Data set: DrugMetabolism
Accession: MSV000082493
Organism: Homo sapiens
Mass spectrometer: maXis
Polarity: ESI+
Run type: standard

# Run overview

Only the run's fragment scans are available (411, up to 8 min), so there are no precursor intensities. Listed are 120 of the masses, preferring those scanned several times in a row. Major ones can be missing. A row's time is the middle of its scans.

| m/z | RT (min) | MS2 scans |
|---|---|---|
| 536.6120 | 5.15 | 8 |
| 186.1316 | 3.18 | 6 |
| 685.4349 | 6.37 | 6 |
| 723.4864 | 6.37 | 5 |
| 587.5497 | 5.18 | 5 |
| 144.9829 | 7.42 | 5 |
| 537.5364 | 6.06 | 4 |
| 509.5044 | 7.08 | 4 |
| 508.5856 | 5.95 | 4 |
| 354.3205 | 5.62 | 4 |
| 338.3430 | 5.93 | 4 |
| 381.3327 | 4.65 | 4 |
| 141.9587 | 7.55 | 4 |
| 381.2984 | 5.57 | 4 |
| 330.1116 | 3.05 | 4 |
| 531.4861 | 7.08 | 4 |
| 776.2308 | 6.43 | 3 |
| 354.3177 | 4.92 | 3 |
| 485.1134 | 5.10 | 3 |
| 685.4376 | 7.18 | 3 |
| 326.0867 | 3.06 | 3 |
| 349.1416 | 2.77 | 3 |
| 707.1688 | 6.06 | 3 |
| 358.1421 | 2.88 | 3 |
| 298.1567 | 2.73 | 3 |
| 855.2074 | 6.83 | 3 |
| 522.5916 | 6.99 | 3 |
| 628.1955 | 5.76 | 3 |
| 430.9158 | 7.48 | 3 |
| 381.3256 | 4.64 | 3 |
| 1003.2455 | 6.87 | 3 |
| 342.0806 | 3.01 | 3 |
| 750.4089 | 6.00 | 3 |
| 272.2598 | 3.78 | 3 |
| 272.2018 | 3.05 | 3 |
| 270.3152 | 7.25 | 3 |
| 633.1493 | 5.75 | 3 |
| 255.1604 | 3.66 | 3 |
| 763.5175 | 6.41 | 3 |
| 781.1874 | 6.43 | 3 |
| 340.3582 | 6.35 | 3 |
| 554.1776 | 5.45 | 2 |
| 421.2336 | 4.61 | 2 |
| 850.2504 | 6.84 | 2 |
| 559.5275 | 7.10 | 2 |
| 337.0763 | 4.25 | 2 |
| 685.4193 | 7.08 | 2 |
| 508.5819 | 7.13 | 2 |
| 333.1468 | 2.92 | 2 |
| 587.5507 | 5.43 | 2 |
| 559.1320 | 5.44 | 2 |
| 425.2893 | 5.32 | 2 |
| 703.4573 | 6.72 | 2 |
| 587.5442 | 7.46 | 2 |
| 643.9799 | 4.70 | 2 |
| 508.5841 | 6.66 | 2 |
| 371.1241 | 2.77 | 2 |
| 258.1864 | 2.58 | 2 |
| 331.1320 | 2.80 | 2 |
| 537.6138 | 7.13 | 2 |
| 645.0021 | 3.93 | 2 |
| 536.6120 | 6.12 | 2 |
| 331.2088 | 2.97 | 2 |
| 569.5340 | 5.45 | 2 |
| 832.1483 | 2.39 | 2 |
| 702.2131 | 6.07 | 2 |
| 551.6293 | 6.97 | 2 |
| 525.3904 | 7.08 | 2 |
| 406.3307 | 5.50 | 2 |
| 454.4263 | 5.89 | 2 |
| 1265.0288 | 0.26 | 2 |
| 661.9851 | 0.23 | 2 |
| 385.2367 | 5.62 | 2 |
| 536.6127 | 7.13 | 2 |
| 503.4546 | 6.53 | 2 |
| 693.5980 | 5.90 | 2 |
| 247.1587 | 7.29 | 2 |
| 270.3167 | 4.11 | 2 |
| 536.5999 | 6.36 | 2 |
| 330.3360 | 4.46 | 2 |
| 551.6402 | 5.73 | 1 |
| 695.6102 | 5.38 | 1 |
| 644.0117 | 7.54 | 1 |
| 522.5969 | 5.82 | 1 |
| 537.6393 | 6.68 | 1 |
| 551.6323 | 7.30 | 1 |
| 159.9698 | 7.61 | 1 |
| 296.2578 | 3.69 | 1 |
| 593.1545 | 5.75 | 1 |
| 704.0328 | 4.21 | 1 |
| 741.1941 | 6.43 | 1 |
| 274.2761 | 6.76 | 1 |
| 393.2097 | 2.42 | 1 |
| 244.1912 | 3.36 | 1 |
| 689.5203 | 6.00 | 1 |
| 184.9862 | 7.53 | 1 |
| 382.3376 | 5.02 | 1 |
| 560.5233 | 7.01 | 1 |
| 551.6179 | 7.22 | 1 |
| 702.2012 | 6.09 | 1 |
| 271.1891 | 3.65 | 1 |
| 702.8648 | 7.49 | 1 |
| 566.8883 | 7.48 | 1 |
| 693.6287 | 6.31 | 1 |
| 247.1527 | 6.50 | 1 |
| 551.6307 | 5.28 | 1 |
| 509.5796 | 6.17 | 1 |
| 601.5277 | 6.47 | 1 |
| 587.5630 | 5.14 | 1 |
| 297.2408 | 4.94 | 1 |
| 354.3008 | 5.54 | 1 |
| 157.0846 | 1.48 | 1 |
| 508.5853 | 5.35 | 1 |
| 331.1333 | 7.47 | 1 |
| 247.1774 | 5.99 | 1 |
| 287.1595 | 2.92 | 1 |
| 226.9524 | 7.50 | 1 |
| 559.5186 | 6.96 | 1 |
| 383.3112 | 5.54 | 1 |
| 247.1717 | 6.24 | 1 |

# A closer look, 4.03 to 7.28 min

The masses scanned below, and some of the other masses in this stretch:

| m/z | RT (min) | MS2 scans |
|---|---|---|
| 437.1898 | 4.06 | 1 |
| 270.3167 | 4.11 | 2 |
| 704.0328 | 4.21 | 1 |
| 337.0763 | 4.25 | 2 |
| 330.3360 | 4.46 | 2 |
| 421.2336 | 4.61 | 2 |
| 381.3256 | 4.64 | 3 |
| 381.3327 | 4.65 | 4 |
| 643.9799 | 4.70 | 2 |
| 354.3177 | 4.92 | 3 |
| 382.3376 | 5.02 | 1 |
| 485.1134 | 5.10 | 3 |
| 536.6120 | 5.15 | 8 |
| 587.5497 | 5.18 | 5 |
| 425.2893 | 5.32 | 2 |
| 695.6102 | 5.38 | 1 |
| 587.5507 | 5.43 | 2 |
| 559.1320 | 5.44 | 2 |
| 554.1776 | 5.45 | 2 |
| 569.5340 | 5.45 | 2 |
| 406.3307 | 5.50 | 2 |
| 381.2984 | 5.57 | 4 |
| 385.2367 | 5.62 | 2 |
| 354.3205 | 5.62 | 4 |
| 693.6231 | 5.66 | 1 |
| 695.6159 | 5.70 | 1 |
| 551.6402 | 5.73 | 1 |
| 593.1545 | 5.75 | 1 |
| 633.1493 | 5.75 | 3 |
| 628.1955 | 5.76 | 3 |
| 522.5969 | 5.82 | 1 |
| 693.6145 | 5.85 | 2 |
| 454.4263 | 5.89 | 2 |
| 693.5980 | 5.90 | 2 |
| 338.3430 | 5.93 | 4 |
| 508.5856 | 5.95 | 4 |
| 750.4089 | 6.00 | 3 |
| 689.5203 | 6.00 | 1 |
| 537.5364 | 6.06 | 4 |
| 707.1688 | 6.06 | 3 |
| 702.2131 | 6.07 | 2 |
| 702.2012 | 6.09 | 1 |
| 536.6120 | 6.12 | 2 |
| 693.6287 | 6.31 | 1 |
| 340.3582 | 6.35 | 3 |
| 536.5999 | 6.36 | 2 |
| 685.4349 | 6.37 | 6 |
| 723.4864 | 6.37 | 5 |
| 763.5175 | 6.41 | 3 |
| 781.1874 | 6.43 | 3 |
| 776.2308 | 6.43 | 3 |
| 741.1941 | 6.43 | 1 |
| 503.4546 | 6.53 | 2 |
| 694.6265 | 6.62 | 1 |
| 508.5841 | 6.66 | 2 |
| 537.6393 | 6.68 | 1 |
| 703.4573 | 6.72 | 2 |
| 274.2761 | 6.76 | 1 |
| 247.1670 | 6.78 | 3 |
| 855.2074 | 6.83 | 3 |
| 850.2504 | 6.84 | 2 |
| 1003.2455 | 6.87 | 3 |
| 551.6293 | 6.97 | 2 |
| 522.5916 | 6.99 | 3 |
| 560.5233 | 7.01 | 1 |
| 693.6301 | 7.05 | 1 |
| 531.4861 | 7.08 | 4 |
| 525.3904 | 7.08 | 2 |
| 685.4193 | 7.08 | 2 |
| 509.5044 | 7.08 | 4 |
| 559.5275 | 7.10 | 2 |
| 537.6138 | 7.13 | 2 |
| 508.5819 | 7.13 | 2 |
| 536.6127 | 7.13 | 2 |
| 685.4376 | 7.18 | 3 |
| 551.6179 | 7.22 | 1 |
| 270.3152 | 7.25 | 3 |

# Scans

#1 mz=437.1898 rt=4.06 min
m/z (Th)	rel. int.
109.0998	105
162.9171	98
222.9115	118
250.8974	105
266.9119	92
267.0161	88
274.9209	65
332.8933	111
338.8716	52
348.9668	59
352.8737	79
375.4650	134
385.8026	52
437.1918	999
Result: Best ion formula, uncertain: C24H30NaO6+. This ion alone may not settle the call.

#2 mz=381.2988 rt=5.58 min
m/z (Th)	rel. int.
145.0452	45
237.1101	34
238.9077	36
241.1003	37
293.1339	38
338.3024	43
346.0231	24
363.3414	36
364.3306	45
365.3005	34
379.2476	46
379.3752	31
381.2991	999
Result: Ion formula C21H42NaO4+; adduct and structure open. This ion alone may not settle the call.

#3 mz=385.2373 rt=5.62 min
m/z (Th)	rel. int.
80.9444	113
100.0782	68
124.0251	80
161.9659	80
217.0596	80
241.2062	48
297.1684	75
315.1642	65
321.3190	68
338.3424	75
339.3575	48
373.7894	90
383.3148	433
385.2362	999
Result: Ion formula C22H34NaO4+; adduct and structure open. This ion alone may not settle the call.

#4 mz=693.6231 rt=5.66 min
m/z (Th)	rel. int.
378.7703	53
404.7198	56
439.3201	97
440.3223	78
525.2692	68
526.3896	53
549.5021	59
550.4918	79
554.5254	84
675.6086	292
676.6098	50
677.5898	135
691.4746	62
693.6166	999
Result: Best ion formula, uncertain: C44H82N2NaO2+. This ion alone may not settle the call.

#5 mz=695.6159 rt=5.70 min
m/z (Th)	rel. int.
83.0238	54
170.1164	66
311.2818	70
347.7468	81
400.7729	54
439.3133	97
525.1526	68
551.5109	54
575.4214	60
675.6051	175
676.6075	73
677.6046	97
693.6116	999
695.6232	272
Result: Precursor loses HF to 675.6051. Low-mass fragments fit 83.0238 C3H3N2O+.

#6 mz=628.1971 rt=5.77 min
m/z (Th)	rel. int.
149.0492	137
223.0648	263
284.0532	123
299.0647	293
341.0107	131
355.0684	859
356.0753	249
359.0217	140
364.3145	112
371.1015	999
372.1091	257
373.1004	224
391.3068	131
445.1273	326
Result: Reads as siloxane background ion. This scan alone may not settle the call.

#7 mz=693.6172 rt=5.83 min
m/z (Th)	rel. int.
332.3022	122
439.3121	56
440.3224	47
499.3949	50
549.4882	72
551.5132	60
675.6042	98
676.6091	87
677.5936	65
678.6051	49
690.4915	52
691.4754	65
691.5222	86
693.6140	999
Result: Precursor loses H2O to 675.6042.

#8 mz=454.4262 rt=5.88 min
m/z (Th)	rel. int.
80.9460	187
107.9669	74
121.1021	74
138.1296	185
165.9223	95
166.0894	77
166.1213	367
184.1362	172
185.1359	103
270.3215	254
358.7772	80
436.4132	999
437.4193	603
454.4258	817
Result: Best ion formula, uncertain: C28H56NO3+.
Peaks: 454.4258 C28H56NO3+ (precursor); 436.4132 C28H54NO2+; 166.1213 C10H16NO+; 121.1021 C9H13+

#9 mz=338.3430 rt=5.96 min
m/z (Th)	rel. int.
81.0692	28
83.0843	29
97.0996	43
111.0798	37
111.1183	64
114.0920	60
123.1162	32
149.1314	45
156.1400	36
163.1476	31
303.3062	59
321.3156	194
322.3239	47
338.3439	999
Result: Probably FA 22:1 amide, C22H43NO, as [M+H]+.
Peaks: 338.3439 C22H44NO+ (precursor); 321.3156 C22H41O+; 303.3062 C22H39+; 163.1476 C12H19+; 149.1314 C11H17+; 123.1162 C9H15+; 114.0920 C6H12NO+; 111.0798 C7H11O+; 97.0996 C7H13+; 83.0843 C6H11+; 81.0692 C6H9+

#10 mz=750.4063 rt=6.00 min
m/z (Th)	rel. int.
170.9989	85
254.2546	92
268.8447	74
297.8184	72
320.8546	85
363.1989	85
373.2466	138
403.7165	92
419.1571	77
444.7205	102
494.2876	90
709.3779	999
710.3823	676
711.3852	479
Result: Candidate ion formulas, none certain: C39H60NO13+ 0.19.

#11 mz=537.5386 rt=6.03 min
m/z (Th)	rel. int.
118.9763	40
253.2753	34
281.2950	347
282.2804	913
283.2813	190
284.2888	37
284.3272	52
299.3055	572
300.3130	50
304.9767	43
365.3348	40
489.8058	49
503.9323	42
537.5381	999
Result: [M+H]+ of C34H68N2O2; a weak lead is N-[2-(hexadecanoylamino)ethyl]hexadecanamide, CCCCCCCCCCCCCCCC(=O)NCCNC(=O)CCCCCCCCCCCCCCC or something close to it. Class: Fatty Acyls.
Peaks: 537.5381 C34H69N2O2+ (precursor); 299.3055 C18H39N2O+; 284.3272 C19H42N+; 282.2804 C18H36NO+; 281.2950 C18H37N2+

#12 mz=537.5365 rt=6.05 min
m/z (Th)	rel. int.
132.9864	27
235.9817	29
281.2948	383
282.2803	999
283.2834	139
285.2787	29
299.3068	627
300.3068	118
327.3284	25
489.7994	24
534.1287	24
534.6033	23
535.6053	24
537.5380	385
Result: [M+H]+ of C34H68N2O2; a weak lead is N-[2-(hexadecanoylamino)ethyl]hexadecanamide, CCCCCCCCCCCCCCCC(=O)NCCNC(=O)CCCCCCCCCCCCCCC or something close to it.
Peaks: 537.5380 C34H69N2O2+ (precursor); 299.3068 C18H39N2O+; 282.2803 C18H36NO+; 281.2948 C18H37N2+

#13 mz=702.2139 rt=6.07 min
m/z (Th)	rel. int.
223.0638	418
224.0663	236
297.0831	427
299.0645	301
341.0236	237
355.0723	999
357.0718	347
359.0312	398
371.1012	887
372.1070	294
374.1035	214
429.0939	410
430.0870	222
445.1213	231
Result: Reads as siloxane background ion. This scan alone may not settle the call.

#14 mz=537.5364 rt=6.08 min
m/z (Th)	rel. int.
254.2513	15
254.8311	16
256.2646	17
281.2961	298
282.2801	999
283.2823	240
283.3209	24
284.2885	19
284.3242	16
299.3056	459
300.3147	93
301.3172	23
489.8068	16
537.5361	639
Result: [M+H]+ of C34H68N2O2; a weak lead is N-[2-(hexadecanoylamino)ethyl]hexadecanamide, CCCCCCCCCCCCCCCC(=O)NCCNC(=O)CCCCCCCCCCCCCCC or something close to it. Class: Fatty Acyls.
Peaks: 537.5361 C34H69N2O2+ (precursor); 299.3056 C18H39N2O+; 282.2801 C18H36NO+; 281.2961 C18H37N2+

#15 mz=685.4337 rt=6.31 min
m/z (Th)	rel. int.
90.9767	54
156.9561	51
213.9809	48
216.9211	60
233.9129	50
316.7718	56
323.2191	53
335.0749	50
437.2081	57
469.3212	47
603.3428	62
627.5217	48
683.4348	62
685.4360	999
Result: Ion formula C42H63NaO4P+; adduct and structure open. This ion alone may not settle the call.

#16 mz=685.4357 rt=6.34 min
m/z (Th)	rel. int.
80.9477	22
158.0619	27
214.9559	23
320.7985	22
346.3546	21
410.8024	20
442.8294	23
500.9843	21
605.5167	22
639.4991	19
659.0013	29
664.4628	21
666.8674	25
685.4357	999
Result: Ion formula C42H63NaO4P+; adduct and structure open. This ion alone may not settle the call.

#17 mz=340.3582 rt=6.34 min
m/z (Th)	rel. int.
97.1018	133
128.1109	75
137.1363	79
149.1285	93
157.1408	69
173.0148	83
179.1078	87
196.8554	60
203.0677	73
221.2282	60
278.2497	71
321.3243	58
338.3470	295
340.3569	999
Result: Best ion formula, uncertain: C22H46NO+. This scan alone may not settle the call.

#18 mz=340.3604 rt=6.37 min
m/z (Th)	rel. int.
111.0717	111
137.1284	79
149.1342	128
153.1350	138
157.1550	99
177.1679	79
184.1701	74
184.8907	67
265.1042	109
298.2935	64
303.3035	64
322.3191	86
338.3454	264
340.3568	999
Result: Best ion formula, uncertain: C22H46NO+. This scan alone may not settle the call.

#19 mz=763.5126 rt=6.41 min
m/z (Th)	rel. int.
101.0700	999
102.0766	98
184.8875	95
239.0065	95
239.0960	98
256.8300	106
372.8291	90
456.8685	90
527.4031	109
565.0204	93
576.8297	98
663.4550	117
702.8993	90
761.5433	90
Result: Best ion formula, uncertain: C42H76KO9+. This ion alone may not settle the call. Much of the strong signal is not assigned to this ion.

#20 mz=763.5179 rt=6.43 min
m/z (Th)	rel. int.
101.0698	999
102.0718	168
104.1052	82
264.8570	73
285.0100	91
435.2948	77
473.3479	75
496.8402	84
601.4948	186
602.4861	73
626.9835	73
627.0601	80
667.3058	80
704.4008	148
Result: Low-mass fragments fit 104.1052 C5H14NO+, 101.0698 C4H9N2O+.

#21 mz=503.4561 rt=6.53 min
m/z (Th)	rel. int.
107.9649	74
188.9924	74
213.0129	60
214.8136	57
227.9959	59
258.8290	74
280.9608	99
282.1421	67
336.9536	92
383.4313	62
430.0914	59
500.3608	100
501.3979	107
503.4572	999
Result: Ion formula C30H60N2NaO2+; adduct and structure open. This ion alone may not settle the call.

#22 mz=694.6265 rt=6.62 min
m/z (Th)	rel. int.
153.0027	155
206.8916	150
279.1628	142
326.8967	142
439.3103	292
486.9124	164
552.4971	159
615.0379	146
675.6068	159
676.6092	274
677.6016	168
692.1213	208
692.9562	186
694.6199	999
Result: Precursor loses NH3 to 677.6016, H2O to 676.6092.

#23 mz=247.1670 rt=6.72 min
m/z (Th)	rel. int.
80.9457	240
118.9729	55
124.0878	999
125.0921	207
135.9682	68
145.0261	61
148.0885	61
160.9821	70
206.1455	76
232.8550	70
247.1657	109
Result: Best ion formula, uncertain: C12H19N6+. This scan alone may not settle the call.
Peaks: 247.1657 C12H19N6+ (precursor); 124.0878 C6H10N3+

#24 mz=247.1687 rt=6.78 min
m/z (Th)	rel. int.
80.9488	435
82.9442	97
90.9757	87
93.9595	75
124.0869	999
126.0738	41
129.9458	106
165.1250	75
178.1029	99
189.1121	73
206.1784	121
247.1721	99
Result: Best ion formula, uncertain: C12H19N6+. This scan alone may not settle the call.
Peaks: 189.1121 C10H13N4+; 124.0869 C6H10N3+

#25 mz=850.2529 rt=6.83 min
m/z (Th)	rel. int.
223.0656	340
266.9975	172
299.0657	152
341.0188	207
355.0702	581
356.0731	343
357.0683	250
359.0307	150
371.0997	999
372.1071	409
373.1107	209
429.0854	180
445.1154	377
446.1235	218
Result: Reads as siloxane background ion. This scan alone may not settle the call.

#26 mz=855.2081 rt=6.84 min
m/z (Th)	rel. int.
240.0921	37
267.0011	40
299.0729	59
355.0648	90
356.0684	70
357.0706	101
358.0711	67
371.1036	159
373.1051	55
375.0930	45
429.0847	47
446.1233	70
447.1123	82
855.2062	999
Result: Reads as siloxane background ion. This scan alone may not settle the call.

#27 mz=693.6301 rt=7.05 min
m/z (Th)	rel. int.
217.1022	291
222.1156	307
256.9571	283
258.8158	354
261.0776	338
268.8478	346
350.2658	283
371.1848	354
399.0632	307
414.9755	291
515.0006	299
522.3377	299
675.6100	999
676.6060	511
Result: Precursor loses NH3 to 676.6060. Candidate ion formulas, none certain: C46H81N2O2+ 0.27.

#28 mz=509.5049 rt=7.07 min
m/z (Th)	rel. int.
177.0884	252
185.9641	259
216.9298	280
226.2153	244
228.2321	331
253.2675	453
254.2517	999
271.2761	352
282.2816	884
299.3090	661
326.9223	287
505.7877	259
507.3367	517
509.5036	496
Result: Ion formula C32H65N2O2+; adduct and structure open. This scan alone may not settle the call.

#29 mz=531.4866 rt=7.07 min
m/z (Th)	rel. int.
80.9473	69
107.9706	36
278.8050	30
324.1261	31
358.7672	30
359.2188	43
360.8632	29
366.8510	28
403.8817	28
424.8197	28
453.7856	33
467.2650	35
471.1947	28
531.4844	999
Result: Ion formula C32H64N2NaO2+; adduct and structure open. This ion alone may not settle the call.

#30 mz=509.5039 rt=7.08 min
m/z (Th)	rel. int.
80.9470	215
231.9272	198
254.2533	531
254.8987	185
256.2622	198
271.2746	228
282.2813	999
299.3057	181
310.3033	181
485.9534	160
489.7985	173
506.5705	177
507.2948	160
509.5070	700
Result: Ion formula C32H65N2O2+; adduct and structure open. This scan alone may not settle the call.

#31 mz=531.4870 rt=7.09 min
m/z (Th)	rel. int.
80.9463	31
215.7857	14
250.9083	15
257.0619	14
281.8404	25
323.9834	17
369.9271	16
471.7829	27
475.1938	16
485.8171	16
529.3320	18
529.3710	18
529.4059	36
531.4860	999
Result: Ion formula C32H64N2NaO2+; adduct and structure open. This ion alone may not settle the call.

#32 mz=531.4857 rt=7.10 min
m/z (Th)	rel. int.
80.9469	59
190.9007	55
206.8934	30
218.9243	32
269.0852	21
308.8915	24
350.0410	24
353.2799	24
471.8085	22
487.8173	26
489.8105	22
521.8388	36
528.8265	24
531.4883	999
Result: Ion formula C32H64N2NaO2+; adduct and structure open. This ion alone may not settle the call.

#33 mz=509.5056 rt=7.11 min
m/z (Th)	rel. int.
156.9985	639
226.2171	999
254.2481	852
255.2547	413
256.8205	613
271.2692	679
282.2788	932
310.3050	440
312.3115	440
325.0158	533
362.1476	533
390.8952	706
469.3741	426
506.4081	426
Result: Ion formula C32H65N2O2+; adduct and structure open. This scan alone may not settle the call.

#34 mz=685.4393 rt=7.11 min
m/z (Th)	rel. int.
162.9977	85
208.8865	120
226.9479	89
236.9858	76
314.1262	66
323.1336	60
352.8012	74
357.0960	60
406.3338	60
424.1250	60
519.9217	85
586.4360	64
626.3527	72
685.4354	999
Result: Best ion formula, uncertain: C42H63NaO4P+. This ion alone may not settle the call.

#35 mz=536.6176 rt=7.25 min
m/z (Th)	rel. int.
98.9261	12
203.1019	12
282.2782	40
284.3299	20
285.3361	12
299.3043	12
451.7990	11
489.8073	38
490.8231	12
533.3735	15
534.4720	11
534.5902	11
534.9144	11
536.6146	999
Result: Best ion formula, uncertain: C37H78N+. The call may need more than this one scan.

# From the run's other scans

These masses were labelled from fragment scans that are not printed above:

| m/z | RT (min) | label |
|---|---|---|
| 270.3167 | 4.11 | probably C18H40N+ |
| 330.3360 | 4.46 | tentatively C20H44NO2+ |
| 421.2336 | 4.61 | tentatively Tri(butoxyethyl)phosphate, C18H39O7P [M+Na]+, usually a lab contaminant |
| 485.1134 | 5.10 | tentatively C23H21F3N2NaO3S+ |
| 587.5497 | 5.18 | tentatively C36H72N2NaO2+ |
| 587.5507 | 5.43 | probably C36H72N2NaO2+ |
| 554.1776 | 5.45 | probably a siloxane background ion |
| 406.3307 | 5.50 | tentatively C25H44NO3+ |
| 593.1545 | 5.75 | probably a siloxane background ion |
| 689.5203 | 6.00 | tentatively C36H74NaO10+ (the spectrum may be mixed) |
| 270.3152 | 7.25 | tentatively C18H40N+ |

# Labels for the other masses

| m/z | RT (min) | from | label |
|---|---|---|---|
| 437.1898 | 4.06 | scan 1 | tentatively C24H30NaO6+ |
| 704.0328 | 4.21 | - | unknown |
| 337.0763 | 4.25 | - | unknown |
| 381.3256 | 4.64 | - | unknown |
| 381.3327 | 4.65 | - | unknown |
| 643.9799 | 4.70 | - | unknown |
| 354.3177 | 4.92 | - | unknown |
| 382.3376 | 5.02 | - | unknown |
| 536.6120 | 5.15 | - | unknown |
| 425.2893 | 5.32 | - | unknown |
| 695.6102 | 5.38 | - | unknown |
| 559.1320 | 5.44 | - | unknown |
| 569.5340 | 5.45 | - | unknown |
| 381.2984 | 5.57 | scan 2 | probably C21H42NaO4+ |
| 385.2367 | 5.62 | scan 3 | probably C22H34NaO4+ |
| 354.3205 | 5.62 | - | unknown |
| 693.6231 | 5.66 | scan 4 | tentatively C44H82N2NaO2+ |
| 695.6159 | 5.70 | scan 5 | unknown |
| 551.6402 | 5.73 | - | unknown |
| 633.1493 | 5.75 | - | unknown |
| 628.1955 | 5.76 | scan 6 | probably a siloxane background ion |
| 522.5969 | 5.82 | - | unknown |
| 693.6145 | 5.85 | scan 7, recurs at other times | unknown (perhaps background, or a peak's tail) |
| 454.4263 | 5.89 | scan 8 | tentatively C28H56NO3+ |
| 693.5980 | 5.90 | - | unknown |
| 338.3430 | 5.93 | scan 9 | likely FA 22:1 amide, C22H43NO [M+H]+, usually a lab contaminant |
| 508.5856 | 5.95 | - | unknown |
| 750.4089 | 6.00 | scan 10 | unknown |
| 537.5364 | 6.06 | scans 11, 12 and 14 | tentatively N-[2-(hexadecanoylamino)ethyl]hexadecanamide or an isomer, C34H68N2O2 [M+H]+, usually a lab contaminant |
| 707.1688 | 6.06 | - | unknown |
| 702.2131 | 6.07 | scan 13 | probably a siloxane background ion |
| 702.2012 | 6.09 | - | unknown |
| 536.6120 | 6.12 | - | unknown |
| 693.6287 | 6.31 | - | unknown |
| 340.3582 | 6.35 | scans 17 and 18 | tentatively C22H46NO+ |
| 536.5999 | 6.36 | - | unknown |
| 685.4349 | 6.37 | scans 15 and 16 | probably C42H63NaO4P+ |
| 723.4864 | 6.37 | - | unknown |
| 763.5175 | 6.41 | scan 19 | tentatively C42H76KO9+ (the spectrum may be mixed) |
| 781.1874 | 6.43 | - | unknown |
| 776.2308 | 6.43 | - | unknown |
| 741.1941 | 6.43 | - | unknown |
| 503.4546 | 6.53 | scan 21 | probably C30H60N2NaO2+ |
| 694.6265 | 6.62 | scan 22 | unknown |
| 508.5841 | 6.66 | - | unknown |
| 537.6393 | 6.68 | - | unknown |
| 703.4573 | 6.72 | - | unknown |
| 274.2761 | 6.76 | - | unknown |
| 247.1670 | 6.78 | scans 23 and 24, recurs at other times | tentatively C12H19N6+ (perhaps background, or a peak's tail) |
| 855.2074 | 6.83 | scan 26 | probably a siloxane background ion |
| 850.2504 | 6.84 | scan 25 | probably a siloxane background ion |
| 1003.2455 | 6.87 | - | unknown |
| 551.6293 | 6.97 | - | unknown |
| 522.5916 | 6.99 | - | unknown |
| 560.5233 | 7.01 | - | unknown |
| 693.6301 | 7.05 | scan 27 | unknown |
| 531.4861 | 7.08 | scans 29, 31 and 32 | probably C32H64N2NaO2+ |
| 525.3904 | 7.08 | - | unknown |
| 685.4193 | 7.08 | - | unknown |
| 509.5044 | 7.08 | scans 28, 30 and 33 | probably C32H65N2O2+ |
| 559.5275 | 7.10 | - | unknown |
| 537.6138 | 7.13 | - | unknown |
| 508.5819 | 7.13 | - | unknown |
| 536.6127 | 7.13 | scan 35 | tentatively C37H78N+ |
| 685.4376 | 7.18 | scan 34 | tentatively C42H63NaO4P+ |
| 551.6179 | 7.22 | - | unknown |